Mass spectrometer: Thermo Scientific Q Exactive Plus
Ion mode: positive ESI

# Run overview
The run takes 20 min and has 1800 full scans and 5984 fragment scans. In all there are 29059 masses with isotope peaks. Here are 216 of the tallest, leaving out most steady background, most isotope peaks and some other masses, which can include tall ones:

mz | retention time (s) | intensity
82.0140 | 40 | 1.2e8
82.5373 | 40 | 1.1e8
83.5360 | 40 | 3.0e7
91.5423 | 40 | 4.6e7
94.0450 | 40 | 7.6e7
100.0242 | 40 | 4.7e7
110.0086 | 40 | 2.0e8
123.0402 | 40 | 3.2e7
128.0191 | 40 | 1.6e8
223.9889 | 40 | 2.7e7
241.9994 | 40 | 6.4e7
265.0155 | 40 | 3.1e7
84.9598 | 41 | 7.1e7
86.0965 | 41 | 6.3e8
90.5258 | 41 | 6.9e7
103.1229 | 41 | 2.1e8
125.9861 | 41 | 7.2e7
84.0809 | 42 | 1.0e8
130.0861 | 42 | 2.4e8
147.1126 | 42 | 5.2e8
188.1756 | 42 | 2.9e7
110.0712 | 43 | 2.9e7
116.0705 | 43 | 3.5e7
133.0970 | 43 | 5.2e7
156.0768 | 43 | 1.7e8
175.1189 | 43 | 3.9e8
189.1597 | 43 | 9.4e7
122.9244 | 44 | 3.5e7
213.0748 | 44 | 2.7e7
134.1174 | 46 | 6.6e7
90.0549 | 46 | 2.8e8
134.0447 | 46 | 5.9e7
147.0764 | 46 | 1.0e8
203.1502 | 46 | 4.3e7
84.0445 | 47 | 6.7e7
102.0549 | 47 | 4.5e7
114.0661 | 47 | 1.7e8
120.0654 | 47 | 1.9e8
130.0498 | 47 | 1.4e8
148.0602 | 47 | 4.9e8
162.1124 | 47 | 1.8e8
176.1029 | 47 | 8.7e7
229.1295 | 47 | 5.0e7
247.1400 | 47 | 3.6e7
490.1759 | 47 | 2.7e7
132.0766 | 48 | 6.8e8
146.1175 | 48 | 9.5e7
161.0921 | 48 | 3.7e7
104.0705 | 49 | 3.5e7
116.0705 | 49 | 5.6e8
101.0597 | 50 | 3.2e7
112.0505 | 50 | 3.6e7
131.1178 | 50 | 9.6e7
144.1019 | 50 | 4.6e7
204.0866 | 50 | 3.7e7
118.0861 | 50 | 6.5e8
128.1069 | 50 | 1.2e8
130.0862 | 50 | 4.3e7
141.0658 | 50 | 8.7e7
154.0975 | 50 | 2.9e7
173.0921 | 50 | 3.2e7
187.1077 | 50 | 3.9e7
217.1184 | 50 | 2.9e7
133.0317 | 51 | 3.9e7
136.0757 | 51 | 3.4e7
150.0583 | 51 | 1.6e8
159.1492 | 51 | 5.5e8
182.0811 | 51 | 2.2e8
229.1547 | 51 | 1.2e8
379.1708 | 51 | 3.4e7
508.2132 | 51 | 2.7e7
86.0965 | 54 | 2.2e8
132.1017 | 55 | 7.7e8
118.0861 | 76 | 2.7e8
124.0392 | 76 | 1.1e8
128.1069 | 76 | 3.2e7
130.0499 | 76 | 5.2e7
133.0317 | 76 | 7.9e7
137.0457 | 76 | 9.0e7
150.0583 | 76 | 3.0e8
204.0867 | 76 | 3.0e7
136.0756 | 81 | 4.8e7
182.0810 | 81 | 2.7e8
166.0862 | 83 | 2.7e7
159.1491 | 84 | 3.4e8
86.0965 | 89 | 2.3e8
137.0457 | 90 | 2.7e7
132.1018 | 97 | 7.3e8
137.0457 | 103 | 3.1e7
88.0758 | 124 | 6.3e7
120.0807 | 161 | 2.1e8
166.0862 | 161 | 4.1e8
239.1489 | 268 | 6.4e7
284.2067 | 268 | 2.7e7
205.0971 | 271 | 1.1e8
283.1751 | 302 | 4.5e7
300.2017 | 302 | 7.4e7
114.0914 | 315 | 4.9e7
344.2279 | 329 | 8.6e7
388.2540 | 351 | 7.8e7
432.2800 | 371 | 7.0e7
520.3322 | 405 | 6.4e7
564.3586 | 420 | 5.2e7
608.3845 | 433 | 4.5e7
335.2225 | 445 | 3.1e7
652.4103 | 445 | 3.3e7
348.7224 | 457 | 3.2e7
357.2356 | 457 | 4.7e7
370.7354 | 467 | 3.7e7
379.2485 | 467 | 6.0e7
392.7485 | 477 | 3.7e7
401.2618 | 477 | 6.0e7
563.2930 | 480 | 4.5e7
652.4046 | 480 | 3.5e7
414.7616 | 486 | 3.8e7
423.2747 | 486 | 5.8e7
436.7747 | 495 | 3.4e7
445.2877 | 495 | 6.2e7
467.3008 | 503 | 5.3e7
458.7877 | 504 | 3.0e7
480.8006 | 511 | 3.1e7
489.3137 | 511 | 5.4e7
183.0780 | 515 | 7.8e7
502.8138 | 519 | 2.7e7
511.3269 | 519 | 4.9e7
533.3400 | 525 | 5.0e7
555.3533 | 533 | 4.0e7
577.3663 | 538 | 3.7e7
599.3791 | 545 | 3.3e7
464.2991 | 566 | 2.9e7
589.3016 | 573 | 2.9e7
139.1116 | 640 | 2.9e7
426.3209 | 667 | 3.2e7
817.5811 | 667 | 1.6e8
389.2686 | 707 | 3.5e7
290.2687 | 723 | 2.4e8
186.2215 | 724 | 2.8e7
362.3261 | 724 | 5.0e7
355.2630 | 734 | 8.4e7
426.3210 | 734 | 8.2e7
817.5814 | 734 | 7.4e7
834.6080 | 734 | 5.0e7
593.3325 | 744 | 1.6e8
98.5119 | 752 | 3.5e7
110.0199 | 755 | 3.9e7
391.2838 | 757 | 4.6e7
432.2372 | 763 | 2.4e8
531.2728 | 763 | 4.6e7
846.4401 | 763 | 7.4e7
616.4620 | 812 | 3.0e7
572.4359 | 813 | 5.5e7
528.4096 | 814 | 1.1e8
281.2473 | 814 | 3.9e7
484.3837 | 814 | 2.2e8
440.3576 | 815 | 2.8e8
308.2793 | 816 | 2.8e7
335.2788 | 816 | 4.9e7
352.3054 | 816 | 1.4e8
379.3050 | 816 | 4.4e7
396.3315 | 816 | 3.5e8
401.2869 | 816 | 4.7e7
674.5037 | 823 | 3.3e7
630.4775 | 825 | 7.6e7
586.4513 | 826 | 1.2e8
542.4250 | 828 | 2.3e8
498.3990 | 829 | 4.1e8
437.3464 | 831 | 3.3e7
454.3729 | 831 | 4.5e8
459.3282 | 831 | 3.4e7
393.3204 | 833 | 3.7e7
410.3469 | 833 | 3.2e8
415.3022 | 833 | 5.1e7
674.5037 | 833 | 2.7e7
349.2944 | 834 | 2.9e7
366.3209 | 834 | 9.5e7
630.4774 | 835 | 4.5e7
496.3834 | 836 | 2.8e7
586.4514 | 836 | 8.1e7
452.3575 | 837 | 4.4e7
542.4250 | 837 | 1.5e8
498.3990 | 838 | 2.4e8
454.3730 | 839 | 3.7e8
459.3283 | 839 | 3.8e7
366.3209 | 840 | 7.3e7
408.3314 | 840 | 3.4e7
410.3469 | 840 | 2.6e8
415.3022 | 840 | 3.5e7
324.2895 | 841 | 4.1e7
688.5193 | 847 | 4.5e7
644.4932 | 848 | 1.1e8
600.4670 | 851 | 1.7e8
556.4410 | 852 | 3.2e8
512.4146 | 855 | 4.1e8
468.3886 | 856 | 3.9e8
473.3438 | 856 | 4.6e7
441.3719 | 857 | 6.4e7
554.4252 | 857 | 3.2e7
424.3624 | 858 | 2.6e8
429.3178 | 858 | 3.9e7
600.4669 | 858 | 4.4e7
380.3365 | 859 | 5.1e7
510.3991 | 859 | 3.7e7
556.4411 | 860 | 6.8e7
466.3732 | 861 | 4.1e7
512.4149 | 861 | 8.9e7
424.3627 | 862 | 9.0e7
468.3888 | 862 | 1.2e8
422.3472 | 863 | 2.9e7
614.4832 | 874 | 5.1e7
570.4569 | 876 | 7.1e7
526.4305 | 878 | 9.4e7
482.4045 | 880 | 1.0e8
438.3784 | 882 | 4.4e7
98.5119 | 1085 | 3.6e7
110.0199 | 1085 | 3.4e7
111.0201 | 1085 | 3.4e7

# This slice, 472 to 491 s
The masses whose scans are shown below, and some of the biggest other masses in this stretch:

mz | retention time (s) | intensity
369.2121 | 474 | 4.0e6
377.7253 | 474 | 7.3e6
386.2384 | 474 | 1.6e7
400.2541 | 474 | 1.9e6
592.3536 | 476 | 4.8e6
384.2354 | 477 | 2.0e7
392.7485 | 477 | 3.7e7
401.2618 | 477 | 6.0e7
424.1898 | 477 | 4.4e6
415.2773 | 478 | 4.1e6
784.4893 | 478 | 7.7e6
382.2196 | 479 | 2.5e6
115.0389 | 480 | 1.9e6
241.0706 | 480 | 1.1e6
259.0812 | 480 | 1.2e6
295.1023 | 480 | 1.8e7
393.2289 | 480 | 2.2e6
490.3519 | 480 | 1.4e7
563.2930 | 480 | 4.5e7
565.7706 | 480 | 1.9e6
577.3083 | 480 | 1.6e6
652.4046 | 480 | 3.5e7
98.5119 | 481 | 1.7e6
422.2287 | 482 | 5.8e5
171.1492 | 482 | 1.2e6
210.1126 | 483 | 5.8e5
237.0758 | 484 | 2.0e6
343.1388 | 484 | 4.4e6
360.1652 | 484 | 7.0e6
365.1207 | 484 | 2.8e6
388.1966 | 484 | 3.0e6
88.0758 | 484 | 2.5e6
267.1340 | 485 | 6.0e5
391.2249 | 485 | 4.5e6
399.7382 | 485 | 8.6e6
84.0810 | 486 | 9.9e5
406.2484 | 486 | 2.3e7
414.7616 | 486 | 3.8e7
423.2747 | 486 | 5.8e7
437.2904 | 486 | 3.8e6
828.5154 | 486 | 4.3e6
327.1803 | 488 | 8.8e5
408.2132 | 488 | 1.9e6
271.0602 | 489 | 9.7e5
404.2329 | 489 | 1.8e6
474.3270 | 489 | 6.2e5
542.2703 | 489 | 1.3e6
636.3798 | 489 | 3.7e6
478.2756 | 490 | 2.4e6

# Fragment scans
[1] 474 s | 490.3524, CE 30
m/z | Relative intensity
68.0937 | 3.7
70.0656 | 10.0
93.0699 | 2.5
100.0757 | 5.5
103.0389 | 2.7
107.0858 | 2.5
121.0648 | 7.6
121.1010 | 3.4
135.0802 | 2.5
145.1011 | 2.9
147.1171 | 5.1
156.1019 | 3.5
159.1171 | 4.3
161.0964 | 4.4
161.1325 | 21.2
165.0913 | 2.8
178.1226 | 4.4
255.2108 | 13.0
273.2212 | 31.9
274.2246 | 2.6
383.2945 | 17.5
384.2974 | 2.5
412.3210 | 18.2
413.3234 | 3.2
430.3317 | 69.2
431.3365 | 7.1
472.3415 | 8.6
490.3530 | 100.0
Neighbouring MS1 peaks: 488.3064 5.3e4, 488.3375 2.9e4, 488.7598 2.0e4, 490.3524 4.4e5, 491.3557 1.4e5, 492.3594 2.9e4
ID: The ion is C29H48NO5+. Estimated probability 1.00. Likely class: Steroids and steroid derivatives.
Assigned peaks: m/z 70.0656 C4H8N+; m/z 100.0757 C5H10NO+; m/z 121.0648 C8H9O+; m/z 121.1010 C9H13+; m/z 145.1011 C11H13+; m/z 147.1171 C11H15+; m/z 156.1019 C8H14NO2+; m/z 159.1171 C12H15+; m/z 161.0964 C11H13O+; m/z 161.1325 C12H17+; m/z 165.0913 C10H13O2+; m/z 178.1226 C11H16NO+; m/z 255.2108 C19H27+; m/z 273.2212 C19H29O+; m/z 383.2945 C26H39O2+; m/z 412.3210 C27H42NO2+; m/z 430.3317 C27H44NO3+; m/z 472.3415 C29H46NO4+; m/z 490.3530 C29H48NO5+ (precursor)

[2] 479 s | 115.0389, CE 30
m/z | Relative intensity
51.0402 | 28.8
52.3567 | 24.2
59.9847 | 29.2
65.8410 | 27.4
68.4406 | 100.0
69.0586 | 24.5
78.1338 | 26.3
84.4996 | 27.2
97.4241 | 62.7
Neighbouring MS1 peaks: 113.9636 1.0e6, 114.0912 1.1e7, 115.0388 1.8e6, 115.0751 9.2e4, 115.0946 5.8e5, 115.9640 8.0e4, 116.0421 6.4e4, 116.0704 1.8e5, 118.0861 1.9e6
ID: Tentative composition C5H7O3+. Some main peaks are unassigned, so the spectrum may be mixed.

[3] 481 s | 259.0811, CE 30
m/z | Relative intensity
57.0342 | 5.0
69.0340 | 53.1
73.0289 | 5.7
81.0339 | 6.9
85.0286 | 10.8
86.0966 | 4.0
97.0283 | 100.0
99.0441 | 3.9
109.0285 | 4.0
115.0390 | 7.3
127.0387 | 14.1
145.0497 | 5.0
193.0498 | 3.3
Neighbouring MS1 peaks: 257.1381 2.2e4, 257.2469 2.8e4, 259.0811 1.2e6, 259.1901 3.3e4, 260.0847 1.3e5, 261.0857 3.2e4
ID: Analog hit: 2-methyl-3-[(2S,3R,4S,5S,6R)-3,4,5-trihydroxy-6-(hydroxymethyl)oxan-2-yl]oxypyran-4-one | Cc1occc(=O)c1OC1OC(CO)C(O)C(O)C1O | [M+H]+ | delta -30.0106 | -CH2O. Likely C11H14O7, observed as [M+H]+. The formula is firmer than the structure.
Assigned peaks: m/z 57.0342 C3H5O+; m/z 69.0340 C4H5O+; m/z 81.0339 C5H5O+; m/z 85.0286 C4H5O2+; m/z 97.0283 C5H5O2+; m/z 109.0285 C6H5O2+; m/z 115.0390 C5H7O3+; m/z 127.0387 C6H7O3+; m/z 145.0497 C6H9O4+

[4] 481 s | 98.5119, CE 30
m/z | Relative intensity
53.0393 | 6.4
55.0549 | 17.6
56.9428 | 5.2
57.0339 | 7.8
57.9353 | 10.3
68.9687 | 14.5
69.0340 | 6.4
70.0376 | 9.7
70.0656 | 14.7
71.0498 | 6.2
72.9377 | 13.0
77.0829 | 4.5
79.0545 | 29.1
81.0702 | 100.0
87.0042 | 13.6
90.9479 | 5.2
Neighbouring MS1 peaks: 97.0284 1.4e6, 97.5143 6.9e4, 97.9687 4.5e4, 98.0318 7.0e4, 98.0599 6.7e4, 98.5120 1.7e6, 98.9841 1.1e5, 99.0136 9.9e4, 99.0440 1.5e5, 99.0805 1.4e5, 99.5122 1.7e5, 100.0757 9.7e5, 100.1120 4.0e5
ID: Not annotated.

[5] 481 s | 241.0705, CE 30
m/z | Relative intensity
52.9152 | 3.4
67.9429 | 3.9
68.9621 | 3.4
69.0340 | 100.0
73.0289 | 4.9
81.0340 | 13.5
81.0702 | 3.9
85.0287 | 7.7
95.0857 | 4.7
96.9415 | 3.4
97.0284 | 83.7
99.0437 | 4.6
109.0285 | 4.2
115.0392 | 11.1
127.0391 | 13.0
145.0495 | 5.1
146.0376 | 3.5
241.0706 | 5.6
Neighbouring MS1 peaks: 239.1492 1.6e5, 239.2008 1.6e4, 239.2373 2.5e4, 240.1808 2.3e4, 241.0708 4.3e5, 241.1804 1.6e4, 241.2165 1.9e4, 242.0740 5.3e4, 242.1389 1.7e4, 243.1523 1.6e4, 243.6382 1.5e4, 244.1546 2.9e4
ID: The ion is C11H13O6+. Another ion of the same compound would help confirm this. Estimated probability 0.98.
Assigned peaks: m/z 69.0340 C4H5O+; m/z 73.0289 C3H5O2+; m/z 81.0340 C5H5O+; m/z 85.0287 C4H5O2+; m/z 95.0857 C7H11+; m/z 97.0284 C5H5O2+; m/z 99.0437 C5H7O2+; m/z 109.0285 C6H5O2+; m/z 115.0392 C5H7O3+; m/z 127.0391 C6H7O3+; m/z 145.0495 C6H9O4+; m/z 241.0706 C11H13O6+ (precursor)

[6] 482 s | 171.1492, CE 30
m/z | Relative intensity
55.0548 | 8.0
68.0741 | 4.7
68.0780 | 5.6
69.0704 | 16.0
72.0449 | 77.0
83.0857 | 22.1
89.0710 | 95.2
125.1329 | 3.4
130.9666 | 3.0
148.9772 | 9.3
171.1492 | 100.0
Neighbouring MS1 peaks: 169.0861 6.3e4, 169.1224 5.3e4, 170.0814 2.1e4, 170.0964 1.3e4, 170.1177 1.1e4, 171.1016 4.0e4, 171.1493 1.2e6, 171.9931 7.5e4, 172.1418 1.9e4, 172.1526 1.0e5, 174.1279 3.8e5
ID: C9H19N2O+; most likely C9H18N2O as [M+H]+. No structure assigned. Estimated probability 0.89.
Assigned peaks: m/z 55.0548 C4H7+; m/z 69.0704 C5H9+; m/z 72.0449 C3H6NO+; m/z 83.0857 C6H11+; m/z 89.0710 C3H9N2O+; m/z 171.1492 C9H19N2O+ (precursor)
Candidates for C9H18N2O [M+H]+, with the chance of each: 3-Cyclohexyl-1,1-dimethylurea, CN(C)C(=O)NC1CCCCC1 28%; none of these 72%

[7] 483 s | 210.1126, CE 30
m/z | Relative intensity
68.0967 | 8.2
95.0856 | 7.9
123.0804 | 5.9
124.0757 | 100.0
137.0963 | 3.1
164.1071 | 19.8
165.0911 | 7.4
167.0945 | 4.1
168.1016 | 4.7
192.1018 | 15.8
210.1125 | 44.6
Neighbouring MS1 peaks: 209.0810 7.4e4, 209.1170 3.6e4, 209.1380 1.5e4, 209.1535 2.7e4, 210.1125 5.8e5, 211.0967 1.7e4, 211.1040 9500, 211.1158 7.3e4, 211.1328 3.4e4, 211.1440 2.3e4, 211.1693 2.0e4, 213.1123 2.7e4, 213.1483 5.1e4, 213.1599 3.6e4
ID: The ion is C11H16NO3+. Possibly formed in the source. Estimated probability 1.00.
Assigned peaks: m/z 95.0856 C7H11+; m/z 123.0804 C8H11O+; m/z 124.0757 C7H10NO+; m/z 164.1071 C10H14NO+; m/z 165.0911 C10H13O2+; m/z 168.1016 C9H14NO2+; m/z 192.1018 C11H14NO2+; m/z 210.1125 C11H16NO3+ (precursor)

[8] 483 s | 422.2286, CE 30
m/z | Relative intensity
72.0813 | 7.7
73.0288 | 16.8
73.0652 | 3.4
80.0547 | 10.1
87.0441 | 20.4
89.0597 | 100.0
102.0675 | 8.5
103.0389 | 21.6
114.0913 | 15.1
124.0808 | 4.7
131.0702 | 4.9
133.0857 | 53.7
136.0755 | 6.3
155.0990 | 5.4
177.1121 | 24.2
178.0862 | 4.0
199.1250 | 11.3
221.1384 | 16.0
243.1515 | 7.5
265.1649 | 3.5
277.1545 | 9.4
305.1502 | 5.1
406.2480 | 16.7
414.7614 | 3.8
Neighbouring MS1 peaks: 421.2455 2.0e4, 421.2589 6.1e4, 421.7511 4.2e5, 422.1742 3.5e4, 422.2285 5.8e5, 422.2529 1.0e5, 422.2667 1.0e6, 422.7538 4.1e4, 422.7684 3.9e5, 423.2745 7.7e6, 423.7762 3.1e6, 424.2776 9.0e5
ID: Fragments with one fitting formula: 136.0755 C8H10NO+, 114.0913 C6H12NO+, 103.0389 C4H7O3+, 89.0597 C4H9O2+, 87.0441 C4H7O2+, 73.0288 C3H5O2+, 72.0813 C4H10N+. Tentative formulas, best first: C19H37NO7P+ 0.15. The spectrum may be mixed.

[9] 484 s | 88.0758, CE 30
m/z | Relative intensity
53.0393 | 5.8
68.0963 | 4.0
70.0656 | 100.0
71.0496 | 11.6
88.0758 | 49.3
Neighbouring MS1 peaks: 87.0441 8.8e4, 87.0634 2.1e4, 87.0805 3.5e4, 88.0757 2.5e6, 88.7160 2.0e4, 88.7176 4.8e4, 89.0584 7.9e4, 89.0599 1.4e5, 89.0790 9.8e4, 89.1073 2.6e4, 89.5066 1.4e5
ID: C4H10NO+; most likely C4H9NO as [M+H]+. No structure assigned. Estimated probability 0.95.
Assigned peaks: m/z 53.0393 C4H5+; m/z 70.0656 C4H8N+; m/z 71.0496 C4H7O+; m/z 88.0758 C4H10NO+ (precursor)
Candidates for C4H9NO [M+H]+, with the chance of each: 3-iminobutan-2-ol, CC(=N)C(C)O 13%; 4-iminobutan-2-ol, CC(O)CC=N 8%; 4-iminobutan-1-ol, N=CCCCO 5%; none of these 74%

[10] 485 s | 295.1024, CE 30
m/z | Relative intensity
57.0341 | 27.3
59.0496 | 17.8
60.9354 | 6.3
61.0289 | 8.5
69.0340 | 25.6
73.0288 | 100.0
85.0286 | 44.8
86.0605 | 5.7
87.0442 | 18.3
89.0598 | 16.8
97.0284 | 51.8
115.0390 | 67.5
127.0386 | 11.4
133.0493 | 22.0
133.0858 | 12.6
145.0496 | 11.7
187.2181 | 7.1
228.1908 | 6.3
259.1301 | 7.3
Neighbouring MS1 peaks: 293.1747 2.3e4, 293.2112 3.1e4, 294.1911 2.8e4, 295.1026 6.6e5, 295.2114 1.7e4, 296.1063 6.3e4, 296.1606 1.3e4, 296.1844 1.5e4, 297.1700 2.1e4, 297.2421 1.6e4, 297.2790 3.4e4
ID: The ion is C11H19O9+. Estimated probability 1.00.
Assigned peaks: m/z 57.0341 C3H5O+; m/z 59.0496 C3H7O+; m/z 61.0289 C2H5O2+; m/z 69.0340 C4H5O+; m/z 73.0288 C3H5O2+; m/z 85.0286 C4H5O2+; m/z 87.0442 C4H7O2+; m/z 89.0598 C4H9O2+; m/z 97.0284 C5H5O2+; m/z 115.0390 C5H7O3+; m/z 127.0386 C6H7O3+; m/z 133.0493 C5H9O4+; m/z 145.0496 C6H9O4+

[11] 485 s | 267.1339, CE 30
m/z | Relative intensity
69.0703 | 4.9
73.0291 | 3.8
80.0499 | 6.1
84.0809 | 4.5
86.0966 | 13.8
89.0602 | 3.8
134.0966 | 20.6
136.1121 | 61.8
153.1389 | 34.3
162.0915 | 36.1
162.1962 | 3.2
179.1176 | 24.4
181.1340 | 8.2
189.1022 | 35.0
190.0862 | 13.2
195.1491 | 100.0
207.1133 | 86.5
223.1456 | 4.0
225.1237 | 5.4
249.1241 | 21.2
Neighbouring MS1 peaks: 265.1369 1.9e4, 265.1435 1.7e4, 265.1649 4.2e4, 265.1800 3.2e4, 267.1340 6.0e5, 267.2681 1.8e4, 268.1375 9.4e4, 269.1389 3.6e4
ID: C13H19N2O4+; most likely C13H18N2O4 as [M+H]+. No structure assigned. Estimated probability 0.97.
Assigned peaks: m/z 69.0703 C5H9+; m/z 80.0499 C5H6N+; m/z 84.0809 C5H10N+; m/z 86.0966 C5H12N+; m/z 134.0966 C9H12N+; m/z 136.1121 C9H14N+; m/z 153.1389 C9H17N2+; m/z 162.0915 C10H12NO+; m/z 179.1176 C10H15N2O+; m/z 181.1340 C10H17N2O+; m/z 189.1022 C11H13N2O+; m/z 190.0862 C11H12NO2+; m/z 195.1491 C11H19N2O+; m/z 207.1133 C11H15N2O2+; m/z 225.1237 C11H17N2O3+; m/z 249.1241 C13H17N2O3+
Candidates for C13H18N2O4 [M+H]+, with the chance of each: CC(=O)NCCCCCn1c(C=O)ccc1C(=O)O (in silico) 13%; CC(=O)NCCCCC1=C(C(=O)O)N2C(=O)CC2C1 4%; CC(=O)NCCCCCn1cccc1C(=O)C(=O)O (in silico) 3%; none of these 80%

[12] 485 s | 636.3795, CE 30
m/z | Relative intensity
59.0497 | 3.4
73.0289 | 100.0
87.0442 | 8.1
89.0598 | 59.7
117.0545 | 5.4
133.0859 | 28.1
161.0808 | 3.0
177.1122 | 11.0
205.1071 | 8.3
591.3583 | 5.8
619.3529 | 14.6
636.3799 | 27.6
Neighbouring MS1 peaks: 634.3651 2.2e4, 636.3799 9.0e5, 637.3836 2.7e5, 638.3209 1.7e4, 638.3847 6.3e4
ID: C27H58NO15+; most likely C27H54O15 as [M+NH4]+. No structure assigned. Estimated probability 0.97. Likely class: Carboxylic acids and derivatives.
Assigned peaks: m/z 73.0289 C3H5O2+; m/z 87.0442 C4H7O2+; m/z 89.0598 C4H9O2+; m/z 117.0545 C5H9O3+; m/z 177.1122 C8H17O4+; m/z 205.1071 C9H17O5+; m/z 591.3583 C26H55O14+; m/z 619.3529 C27H55O15+; m/z 636.3799 C27H58NO15+ (precursor)
Candidates for C27H54O15 [M+NH4]+, with the chance of each: O=C(O)CCOCCOCCOCCOCCOCCOCCOCCOCCOCCOCCOCCOCCO 16%; O=COCCOCCOCCOCCOCCOCCOCCOCCOCCOCCOCCOCCOCCO (in silico) 11%; COC(=O)COCCOCCOCCOCCOCCOCCOCCOCCOCCOCCOCCOCCO 7%; none of these 66%

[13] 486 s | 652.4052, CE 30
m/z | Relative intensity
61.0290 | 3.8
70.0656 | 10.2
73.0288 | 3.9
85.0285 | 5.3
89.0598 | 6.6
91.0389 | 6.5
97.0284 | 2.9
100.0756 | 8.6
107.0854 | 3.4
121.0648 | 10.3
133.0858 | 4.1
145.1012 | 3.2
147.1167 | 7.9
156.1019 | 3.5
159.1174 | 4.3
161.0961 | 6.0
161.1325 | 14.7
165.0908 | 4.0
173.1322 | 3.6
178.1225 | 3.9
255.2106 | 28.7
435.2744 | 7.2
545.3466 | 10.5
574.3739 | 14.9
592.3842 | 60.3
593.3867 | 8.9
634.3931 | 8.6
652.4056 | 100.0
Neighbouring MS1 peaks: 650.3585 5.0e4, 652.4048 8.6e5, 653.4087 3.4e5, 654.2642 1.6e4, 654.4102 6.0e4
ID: The ion is C35H58NO10+. Estimated probability 0.98. Likely class: Steroids and steroid derivatives.
Assigned peaks: m/z 61.0290 C2H5O2+; m/z 70.0656 C4H8N+; m/z 73.0288 C3H5O2+; m/z 85.0285 C4H5O2+; m/z 91.0389 C3H7O3+; m/z 97.0284 C5H5O2+; m/z 100.0756 C5H10NO+; m/z 107.0854 C8H11+; m/z 121.0648 C8H9O+; m/z 145.1012 C11H13+; m/z 147.1167 C11H15+; m/z 156.1019 C8H14NO2+; m/z 159.1174 C12H15+; m/z 161.0961 C11H13O+; m/z 161.1325 C12H17+; m/z 165.0908 C10H13O2+; m/z 173.1322 C13H17+; m/z 178.1225 C11H16NO+; m/z 255.2106 C19H27+; m/z 435.2744 C25H39O6+; m/z 545.3466 C32H49O7+; m/z 574.3739 C33H52NO7+; m/z 592.3842 C33H54NO8+; m/z 634.3931 C35H56NO9+; m/z 652.4056 C35H58NO10+ (precursor)

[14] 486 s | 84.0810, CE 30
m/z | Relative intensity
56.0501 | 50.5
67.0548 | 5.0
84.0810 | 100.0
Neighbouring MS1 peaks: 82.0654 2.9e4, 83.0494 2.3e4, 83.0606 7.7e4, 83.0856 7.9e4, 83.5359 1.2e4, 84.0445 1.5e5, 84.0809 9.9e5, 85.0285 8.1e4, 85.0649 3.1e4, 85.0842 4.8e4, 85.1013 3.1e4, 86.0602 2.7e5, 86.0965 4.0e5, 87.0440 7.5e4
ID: The ion is C5H10N+. Estimated probability 0.91.
Assigned peaks: m/z 56.0501 C3H6N+; m/z 67.0548 C5H7+; m/z 84.0810 C5H10N+ (precursor)
Candidates for C5H9N [M+H]+, with the chance of each: Pentanenitrile, CCCCC#N 24%; 2-methyl-3-methylideneazetidine, C=C1CNC1C 4%; none of these 72%

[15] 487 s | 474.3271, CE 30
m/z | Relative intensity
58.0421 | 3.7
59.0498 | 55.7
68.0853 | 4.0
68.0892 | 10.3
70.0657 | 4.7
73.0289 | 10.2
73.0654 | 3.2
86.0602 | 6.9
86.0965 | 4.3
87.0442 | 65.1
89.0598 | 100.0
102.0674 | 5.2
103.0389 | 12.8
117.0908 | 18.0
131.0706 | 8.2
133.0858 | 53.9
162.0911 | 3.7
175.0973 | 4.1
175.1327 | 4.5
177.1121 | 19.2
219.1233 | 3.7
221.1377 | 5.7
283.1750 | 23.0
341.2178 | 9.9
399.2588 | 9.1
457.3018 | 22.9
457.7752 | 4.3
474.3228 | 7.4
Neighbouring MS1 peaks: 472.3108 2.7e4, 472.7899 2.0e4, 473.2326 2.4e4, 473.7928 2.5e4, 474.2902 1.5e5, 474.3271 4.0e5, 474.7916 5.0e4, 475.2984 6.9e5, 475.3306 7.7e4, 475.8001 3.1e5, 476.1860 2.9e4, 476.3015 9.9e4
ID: C21H48NO10+; most likely C21H44O10 as [M+NH4]+. No structure assigned. Estimated probability 0.92. Likely class: Organooxygen compounds.
Assigned peaks: m/z 59.0498 C3H7O+; m/z 73.0289 C3H5O2+; m/z 87.0442 C4H7O2+; m/z 89.0598 C4H9O2+; m/z 103.0389 C4H7O3+; m/z 117.0908 C6H13O2+; m/z 131.0706 C6H11O3+; m/z 175.0973 C8H15O4+; m/z 175.1327 C9H19O3+; m/z 177.1121 C8H17O4+; m/z 221.1377 C10H21O5+; m/z 283.1750 C12H27O7+; m/z 341.2178 C15H33O8+; m/z 399.2588 C18H39O9+; m/z 457.3018 C21H45O10+; m/z 474.3228 C21H48NO10+ (precursor)
Candidates for C21H44O10 [M+NH4]+, with the chance of each: CC(CO)OCC(C)OCC(C)OCCOCCOCCOCCOCCOCCO (in silico) 12%; CC(O)COC(C)COC(C)COCCOCCOCCOCCOCCOCCO (in silico) 4%; none of these 84%

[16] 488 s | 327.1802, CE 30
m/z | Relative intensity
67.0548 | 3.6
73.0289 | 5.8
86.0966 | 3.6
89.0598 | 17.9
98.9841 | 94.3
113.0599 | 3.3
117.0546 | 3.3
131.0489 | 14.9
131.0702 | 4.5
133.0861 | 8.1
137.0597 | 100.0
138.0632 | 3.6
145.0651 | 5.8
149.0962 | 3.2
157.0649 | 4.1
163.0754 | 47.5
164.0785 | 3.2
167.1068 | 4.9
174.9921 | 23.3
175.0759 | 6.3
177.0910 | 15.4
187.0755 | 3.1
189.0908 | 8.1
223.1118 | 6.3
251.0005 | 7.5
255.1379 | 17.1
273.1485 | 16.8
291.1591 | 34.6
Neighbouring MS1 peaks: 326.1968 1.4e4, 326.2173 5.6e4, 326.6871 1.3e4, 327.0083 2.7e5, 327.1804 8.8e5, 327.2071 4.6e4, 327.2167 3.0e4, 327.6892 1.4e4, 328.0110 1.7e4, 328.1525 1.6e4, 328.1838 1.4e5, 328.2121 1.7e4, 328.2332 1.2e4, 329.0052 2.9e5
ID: Losses from the precursor: 2 H2O to 291.1591, 3 H2O to 273.1485. Fragments with one fitting formula: 89.0598 C4H9O2+, 73.0289 C3H5O2+.

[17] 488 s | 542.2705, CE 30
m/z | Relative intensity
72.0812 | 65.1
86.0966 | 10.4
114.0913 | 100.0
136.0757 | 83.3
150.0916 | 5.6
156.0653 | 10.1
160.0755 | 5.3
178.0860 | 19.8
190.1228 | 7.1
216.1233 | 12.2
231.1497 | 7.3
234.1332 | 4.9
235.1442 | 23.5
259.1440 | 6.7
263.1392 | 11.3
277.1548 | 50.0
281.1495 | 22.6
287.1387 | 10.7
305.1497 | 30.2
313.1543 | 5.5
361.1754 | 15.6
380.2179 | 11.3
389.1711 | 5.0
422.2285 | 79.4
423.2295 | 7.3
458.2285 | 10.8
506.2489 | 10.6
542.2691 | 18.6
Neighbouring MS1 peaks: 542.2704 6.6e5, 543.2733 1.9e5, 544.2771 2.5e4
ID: C25H40N3O10+; most likely C25H39N3O10 as [M+H]+. No structure assigned. Estimated probability 0.90.
Assigned peaks: m/z 72.0812 C4H10N+; m/z 86.0966 C5H12N+; m/z 114.0913 C6H12NO+; m/z 136.0757 C8H10NO+; m/z 150.0916 C9H12NO+; m/z 156.0653 C7H10NO3+; m/z 160.0755 C10H10NO+; m/z 178.0860 C10H12NO2+; m/z 190.1228 C12H16NO+; m/z 216.1233 C10H18NO4+; m/z 231.1497 C14H19N2O+; m/z 234.1332 C10H20NO5+; m/z 235.1442 C13H19N2O2+; m/z 259.1440 C15H19N2O2+; m/z 263.1392 C14H19N2O3+; m/z 277.1548 C15H21N2O3+; m/z 281.1495 C14H21N2O4+; m/z 287.1387 C16H19N2O3+; m/z 305.1497 C16H21N2O4+; m/z 361.1754 C19H25N2O5+; m/z 380.2179 C19H30N3O5+; m/z 422.2285 C21H32N3O6+; m/z 458.2285 C24H32N3O6+; m/z 506.2489 C25H36N3O8+; m/z 542.2691 C25H40N3O10+ (precursor)
Candidates for C25H39N3O10 [M+H]+, with the chance of each: CC(C)C(NC(=O)C(Cc1ccc(O)cc1)NC(=O)C(NC1OC(CO)C(O)C(O)C1O)C(C)C)C(=O)O (in silico) 15%; none of these 85%

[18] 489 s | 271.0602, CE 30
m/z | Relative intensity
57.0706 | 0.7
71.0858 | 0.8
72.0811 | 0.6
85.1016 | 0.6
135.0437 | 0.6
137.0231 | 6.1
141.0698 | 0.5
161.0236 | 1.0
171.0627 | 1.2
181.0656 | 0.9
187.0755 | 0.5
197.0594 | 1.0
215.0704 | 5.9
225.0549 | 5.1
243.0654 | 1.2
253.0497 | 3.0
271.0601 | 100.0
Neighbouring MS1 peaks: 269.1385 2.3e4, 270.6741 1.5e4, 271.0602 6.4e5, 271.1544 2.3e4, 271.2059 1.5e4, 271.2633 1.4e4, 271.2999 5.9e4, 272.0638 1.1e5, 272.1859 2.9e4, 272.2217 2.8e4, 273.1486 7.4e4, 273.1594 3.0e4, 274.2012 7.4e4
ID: The ion is C15H11O5+. Estimated probability 1.00. Likely class: Isoflavonoids.
Assigned peaks: m/z 135.0437 C8H7O2+; m/z 137.0231 C7H5O3+; m/z 141.0698 C11H9+; m/z 161.0236 C9H5O3+; m/z 181.0656 C13H9O+; m/z 187.0755 C12H11O2+; m/z 197.0594 C13H9O2+; m/z 215.0704 C13H11O3+; m/z 225.0549 C14H9O3+; m/z 243.0654 C14H11O4+; m/z 253.0497 C15H9O4+; m/z 271.0601 C15H11O5+ (precursor)

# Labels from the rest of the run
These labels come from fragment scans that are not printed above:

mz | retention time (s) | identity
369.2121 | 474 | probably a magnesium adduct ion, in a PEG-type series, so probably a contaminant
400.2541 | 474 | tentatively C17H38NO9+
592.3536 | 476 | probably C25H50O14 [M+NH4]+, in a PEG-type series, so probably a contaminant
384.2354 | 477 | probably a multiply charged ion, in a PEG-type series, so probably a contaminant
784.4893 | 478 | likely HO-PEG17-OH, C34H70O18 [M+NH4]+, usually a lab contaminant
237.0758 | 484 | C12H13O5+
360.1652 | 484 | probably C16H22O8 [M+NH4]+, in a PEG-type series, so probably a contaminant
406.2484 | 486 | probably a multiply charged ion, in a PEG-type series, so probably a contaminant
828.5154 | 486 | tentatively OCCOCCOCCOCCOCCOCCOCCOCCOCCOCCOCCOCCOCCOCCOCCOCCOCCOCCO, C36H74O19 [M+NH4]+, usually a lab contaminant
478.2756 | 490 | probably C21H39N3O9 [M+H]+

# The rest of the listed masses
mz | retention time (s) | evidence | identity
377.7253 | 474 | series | likely an ethoxylated polymer, in a series 44.026 Da apart in neutral mass
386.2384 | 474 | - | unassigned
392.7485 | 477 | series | likely an ethoxylated polymer, in a series 44.026 Da apart in neutral mass
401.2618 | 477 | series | likely an ethoxylated polymer, in a series 44.026 Da apart in neutral mass
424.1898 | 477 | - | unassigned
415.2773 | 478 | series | likely an ethoxylated polymer, in a series 44.026 Da apart in neutral mass
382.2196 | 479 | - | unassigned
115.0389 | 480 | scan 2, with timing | C5H7O3+, probably an in-source fragment of the molecule that gives 295.1023 (C11H19O9+)
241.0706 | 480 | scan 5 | probably C11H13O6+
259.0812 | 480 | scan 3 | probably C11H14O7 [M+H]+
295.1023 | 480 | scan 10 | C11H19O9+
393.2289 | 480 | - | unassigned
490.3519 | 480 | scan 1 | C29H48NO5+
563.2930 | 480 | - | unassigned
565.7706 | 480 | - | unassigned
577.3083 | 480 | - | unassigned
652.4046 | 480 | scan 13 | C35H58NO10+
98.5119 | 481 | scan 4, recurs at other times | unassigned (perhaps background, or a peak's tail)
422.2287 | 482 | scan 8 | unassigned
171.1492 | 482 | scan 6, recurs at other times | probably C9H18N2O [M+H]+ (perhaps background, or a peak's tail)
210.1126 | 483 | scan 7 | C11H16NO3+
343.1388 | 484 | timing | probably [M+H]+ of the molecule that gives 360.1652 (C16H22O8), in a PEG-type series, so probably a contaminant
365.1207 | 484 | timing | probably [M+Na]+ of the molecule that gives 360.1652 (C16H22O8), in a PEG-type series, so probably a contaminant
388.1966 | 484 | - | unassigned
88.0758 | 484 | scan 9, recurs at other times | probably C4H9NO [M+H]+ (perhaps background, or a peak's tail)
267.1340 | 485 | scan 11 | probably C13H18N2O4 [M+H]+
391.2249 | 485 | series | likely an ethoxylated polymer, in a series 44.026 Da apart in neutral mass
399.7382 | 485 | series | likely an ethoxylated polymer, in a series 44.026 Da apart in neutral mass
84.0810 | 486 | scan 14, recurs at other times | C5H10N+ (perhaps background, or a peak's tail)
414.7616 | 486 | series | likely an ethoxylated polymer, in a series 44.026 Da apart in neutral mass
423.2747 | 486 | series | likely an ethoxylated polymer, in a series 44.026 Da apart in neutral mass
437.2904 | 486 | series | likely an ethoxylated polymer, in a series 44.026 Da apart in neutral mass
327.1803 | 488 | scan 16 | unassigned
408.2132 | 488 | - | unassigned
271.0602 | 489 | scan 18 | C15H11O5+
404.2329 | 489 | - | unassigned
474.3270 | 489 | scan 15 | probably C21H44O10 [M+NH4]+
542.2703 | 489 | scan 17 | probably C25H39N3O10 [M+H]+
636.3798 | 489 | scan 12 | probably C27H54O15 [M+NH4]+, in a PEG-type series, so probably a contaminant

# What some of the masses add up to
- At 484 s, 3 masses probably come from one molecule, C16H22O8, in a PEG-type series, so probably a contaminant: 360.1652 [M+NH4]+, 343.1388 [M+H]+ and 365.1207 [M+Na]+.